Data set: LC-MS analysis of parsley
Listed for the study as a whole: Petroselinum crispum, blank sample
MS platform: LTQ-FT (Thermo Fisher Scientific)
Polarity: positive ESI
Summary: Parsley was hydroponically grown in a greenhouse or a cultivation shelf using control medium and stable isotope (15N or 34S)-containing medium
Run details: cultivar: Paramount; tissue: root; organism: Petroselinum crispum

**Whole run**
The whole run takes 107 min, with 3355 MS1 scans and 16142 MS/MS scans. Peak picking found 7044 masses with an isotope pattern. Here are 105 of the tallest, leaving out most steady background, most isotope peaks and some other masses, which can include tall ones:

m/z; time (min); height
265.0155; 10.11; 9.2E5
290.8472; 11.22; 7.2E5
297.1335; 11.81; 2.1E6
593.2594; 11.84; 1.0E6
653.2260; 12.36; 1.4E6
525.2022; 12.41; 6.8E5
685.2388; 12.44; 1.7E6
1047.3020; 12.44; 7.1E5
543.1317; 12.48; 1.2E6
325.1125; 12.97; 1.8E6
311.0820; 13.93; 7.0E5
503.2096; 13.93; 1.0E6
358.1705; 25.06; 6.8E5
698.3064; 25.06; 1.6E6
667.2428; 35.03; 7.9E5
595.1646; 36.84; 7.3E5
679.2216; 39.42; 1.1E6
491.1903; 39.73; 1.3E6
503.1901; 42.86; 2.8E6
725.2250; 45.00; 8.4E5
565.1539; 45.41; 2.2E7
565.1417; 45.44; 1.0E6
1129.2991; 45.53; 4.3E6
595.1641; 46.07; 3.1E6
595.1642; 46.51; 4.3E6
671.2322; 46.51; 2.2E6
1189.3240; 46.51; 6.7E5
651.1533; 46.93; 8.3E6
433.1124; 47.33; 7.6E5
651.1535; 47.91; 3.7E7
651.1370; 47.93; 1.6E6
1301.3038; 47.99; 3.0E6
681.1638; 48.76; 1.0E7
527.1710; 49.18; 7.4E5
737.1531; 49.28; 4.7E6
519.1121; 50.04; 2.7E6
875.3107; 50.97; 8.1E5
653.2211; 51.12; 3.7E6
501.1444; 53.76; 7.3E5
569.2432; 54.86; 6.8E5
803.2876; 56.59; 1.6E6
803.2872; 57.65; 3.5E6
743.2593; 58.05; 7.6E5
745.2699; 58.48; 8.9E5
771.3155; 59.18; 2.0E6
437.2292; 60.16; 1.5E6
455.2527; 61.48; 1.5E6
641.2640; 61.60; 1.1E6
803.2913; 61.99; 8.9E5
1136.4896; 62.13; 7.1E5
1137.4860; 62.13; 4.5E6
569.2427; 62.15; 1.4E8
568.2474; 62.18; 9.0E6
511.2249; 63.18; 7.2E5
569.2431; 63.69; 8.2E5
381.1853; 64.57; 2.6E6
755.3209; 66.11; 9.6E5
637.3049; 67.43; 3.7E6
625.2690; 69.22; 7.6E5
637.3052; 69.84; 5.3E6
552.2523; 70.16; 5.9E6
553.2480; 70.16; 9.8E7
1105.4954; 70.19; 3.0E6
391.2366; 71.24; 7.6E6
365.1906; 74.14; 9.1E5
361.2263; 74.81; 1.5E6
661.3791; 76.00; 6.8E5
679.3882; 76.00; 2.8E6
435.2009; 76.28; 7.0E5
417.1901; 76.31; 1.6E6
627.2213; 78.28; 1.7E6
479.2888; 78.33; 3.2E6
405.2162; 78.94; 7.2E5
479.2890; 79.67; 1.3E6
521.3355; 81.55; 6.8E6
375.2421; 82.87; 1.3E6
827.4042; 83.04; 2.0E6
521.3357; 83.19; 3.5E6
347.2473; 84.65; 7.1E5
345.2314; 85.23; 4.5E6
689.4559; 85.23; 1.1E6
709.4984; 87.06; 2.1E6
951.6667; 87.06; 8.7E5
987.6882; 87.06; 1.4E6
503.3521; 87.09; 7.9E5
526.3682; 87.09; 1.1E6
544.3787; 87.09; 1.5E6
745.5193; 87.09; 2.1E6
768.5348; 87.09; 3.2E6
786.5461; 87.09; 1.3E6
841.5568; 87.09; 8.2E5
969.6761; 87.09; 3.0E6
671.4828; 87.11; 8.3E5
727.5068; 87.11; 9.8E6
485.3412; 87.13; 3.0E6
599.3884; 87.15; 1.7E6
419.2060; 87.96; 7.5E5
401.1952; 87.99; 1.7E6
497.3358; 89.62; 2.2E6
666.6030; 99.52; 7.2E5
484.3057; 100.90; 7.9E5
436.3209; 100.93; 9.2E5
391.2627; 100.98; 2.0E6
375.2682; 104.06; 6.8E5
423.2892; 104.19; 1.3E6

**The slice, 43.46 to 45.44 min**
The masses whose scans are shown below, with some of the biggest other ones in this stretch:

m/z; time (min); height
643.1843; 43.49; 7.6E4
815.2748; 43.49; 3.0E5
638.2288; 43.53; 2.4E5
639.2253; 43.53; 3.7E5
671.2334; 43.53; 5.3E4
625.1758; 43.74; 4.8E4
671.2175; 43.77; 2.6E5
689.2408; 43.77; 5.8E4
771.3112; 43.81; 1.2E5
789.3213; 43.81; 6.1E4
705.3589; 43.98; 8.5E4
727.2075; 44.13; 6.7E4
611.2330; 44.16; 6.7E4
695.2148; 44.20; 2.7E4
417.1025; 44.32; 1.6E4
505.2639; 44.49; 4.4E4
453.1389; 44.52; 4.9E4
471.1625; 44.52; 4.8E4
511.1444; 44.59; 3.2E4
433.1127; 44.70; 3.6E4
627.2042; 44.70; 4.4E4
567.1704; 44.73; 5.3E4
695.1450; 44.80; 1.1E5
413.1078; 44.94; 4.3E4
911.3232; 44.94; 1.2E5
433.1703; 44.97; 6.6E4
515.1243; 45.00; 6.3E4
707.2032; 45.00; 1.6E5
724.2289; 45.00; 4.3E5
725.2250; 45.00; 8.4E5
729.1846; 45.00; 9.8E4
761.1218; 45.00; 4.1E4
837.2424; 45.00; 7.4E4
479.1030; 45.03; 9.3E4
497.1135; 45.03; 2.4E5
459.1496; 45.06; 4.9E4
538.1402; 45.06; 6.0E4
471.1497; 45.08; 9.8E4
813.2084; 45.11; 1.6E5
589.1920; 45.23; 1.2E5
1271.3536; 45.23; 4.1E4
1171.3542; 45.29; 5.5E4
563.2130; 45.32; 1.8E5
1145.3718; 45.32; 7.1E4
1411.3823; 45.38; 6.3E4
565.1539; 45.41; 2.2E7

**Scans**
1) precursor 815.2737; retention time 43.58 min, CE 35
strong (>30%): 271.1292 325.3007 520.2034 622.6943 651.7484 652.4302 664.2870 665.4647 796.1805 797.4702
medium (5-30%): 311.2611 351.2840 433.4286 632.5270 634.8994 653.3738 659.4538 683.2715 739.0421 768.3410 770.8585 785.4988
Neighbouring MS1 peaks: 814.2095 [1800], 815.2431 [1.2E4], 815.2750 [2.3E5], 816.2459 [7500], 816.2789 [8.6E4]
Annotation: Best ion formula, uncertain: C38H48NaO18+. Much of the strong signal is not assigned to this ion.

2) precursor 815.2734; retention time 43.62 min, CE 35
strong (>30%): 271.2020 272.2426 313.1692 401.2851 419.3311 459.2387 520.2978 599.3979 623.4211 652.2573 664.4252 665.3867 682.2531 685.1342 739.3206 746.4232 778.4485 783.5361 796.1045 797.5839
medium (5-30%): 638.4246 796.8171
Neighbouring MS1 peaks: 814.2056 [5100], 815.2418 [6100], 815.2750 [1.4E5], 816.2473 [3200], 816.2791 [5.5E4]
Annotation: Best ion formula, uncertain: C38H48NaO18+. Much of the strong signal is not assigned to this ion.

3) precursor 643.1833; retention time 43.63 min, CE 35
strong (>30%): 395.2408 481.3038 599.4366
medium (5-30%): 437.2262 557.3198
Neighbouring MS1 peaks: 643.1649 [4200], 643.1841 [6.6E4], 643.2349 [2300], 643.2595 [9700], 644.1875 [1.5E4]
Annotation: Best ion formula, uncertain: C26H36NaO17+. This ion alone may not settle the call. Much of the strong signal is not assigned to this ion.

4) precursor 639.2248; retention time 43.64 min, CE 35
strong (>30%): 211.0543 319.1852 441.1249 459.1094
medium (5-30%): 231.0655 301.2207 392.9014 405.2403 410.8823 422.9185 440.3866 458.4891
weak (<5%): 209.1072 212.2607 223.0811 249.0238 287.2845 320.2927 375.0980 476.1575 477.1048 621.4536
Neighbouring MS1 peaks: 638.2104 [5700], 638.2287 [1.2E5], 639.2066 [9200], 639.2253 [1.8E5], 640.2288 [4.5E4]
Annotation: No annotation.

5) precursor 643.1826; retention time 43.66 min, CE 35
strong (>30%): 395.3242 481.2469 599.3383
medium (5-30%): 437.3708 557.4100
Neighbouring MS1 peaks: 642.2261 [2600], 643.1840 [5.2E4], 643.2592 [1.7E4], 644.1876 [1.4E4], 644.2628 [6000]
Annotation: Best ion formula, uncertain: C26H36NaO17+. This ion alone may not settle the call. Much of the strong signal is not assigned to this ion.

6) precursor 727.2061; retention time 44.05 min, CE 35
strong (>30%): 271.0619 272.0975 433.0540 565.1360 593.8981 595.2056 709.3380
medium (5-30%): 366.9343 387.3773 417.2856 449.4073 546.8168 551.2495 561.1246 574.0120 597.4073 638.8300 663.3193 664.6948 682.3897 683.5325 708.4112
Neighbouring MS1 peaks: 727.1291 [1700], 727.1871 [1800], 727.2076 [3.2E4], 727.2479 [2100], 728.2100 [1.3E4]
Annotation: Best ion formula, uncertain: C32H39O19+. Much of the strong signal is not assigned to this ion.

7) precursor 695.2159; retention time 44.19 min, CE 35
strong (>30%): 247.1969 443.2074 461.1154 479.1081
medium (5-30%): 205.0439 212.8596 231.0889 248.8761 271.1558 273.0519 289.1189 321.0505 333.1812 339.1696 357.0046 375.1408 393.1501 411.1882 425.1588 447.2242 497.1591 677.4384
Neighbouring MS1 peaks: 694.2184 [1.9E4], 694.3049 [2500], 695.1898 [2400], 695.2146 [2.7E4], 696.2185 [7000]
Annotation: Formula candidates: C43H33F2N2O3S+, score 0.18.

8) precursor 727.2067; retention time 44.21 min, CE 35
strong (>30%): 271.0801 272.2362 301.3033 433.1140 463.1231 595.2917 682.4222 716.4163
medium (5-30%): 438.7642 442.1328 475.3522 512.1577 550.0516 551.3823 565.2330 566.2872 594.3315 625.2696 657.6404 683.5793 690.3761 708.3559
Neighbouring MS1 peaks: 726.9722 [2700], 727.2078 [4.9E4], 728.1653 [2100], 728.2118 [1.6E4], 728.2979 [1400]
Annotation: Best ion formula, uncertain: C32H39O19+. Much of the strong signal is not assigned to this ion.

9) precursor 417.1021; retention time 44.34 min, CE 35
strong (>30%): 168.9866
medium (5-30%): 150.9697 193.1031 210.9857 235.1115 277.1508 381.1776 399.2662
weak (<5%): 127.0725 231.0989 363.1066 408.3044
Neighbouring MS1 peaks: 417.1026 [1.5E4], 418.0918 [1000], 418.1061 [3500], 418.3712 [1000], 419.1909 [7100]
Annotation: Formula candidates: C14H23N2NaO9P+, score 0.14.

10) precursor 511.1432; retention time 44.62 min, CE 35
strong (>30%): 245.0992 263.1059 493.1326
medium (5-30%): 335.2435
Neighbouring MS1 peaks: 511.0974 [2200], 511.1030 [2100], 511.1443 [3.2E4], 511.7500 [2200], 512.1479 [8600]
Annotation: Mass differences fit H2O to 493.1326. Formula candidates: C28H23N4O4S+, score 0.19.

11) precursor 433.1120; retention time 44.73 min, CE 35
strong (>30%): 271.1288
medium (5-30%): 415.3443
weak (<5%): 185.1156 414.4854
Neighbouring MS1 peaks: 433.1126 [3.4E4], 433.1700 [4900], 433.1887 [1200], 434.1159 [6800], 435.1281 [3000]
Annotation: Best ion formula, uncertain: C21H21O10+. A better scan would help confirm this. Much of the strong signal is not assigned to this ion.

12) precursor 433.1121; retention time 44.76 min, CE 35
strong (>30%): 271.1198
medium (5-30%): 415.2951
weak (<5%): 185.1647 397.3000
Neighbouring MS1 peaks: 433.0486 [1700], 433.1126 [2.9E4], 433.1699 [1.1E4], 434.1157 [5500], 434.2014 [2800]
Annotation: Best ion formula, uncertain: C21H21O10+. A better scan would help confirm this.

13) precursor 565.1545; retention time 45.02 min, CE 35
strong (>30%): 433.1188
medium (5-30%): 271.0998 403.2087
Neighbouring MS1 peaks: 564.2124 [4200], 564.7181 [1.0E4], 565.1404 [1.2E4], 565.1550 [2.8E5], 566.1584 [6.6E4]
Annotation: Best ion formula, uncertain: C26H29O14+. A better scan would help confirm this. Much of the strong signal is not assigned to this ion.

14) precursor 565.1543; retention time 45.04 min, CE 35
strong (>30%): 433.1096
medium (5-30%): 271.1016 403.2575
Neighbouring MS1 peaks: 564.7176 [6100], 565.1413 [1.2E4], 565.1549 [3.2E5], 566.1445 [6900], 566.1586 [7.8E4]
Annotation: Best ion formula, uncertain: C26H29O14+. A better scan would help confirm this.

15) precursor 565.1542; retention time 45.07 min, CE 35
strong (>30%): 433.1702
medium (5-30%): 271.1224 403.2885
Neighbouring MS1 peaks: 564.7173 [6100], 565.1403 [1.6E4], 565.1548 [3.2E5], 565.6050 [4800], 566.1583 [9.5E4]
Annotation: Ion formula C26H29O14+; adduct and structure open. A better scan would help confirm this. Much of the strong signal is not assigned to this ion.

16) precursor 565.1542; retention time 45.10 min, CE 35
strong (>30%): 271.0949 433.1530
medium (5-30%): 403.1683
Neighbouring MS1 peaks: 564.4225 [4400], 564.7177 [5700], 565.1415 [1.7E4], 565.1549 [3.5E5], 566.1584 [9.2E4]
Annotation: Ion formula C26H29O14+; adduct and structure open. A better scan would help confirm this.

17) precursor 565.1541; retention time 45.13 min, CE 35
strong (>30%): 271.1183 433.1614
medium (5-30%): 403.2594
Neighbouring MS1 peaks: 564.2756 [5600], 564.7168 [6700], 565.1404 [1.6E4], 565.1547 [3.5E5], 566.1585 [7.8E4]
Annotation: Ion formula C26H29O14+; adduct and structure open. A better scan would help confirm this. Much of the strong signal is not assigned to this ion.

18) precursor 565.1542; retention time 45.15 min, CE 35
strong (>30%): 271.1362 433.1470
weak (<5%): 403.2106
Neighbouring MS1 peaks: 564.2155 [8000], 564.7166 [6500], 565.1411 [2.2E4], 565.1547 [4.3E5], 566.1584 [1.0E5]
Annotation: Best ion formula, uncertain: C26H29O14+. A better scan would help confirm this.

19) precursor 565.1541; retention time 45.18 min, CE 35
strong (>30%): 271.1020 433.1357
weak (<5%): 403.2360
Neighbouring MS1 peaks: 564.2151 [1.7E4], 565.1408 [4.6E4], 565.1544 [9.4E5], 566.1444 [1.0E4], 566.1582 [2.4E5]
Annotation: Best ion formula, uncertain: C26H29O14+. A better scan would help confirm this.
Annotated peaks: 271.1020: C9H19O9+; 433.1357: C18H25O12+ (C8H4O2 lost)

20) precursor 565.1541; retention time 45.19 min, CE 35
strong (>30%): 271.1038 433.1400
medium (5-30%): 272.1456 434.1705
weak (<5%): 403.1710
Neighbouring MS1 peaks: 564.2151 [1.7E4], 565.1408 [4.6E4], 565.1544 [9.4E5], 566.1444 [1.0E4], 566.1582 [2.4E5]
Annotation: Best ion formula, uncertain: C26H29O14+. A better scan would help confirm this.

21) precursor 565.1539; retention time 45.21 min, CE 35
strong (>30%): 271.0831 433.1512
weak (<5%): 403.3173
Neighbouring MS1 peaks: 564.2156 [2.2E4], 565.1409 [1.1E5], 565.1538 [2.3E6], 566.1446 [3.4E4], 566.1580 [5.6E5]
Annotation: Best ion formula, uncertain: C26H29O14+. A better scan would help confirm this.

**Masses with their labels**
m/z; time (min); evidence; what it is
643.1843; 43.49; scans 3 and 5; tentatively C26H36NaO17+ (the spectrum may be mixed)
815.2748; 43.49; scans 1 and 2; tentatively C38H48NaO18+ (the spectrum may be mixed)
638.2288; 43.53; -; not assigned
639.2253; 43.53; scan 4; not assigned
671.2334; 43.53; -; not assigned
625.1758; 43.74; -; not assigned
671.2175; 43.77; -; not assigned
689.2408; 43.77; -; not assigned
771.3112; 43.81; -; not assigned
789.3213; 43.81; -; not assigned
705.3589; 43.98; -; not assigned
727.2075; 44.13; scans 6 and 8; tentatively C32H39O19+ (the spectrum may be mixed)
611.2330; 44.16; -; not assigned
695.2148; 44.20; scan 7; not assigned
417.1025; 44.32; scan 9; not assigned
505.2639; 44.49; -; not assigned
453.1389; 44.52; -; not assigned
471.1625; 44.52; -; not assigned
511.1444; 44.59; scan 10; not assigned
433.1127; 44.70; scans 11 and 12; tentatively C21H21O10+ (the spectrum may be mixed)
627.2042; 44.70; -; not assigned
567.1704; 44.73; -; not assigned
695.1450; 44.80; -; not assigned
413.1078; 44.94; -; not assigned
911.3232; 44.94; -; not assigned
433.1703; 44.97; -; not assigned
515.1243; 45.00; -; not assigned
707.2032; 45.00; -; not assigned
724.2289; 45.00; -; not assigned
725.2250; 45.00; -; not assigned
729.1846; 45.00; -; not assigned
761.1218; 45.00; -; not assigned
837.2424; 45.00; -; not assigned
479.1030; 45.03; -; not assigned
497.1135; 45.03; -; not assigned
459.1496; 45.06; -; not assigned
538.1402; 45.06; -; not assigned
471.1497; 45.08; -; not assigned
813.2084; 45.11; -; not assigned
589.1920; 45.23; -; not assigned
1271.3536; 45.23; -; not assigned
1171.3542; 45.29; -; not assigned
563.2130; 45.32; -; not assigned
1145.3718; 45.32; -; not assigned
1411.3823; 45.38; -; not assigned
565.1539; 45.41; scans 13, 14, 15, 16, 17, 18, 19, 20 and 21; tentatively C26H29O14+ (the spectrum may be mixed)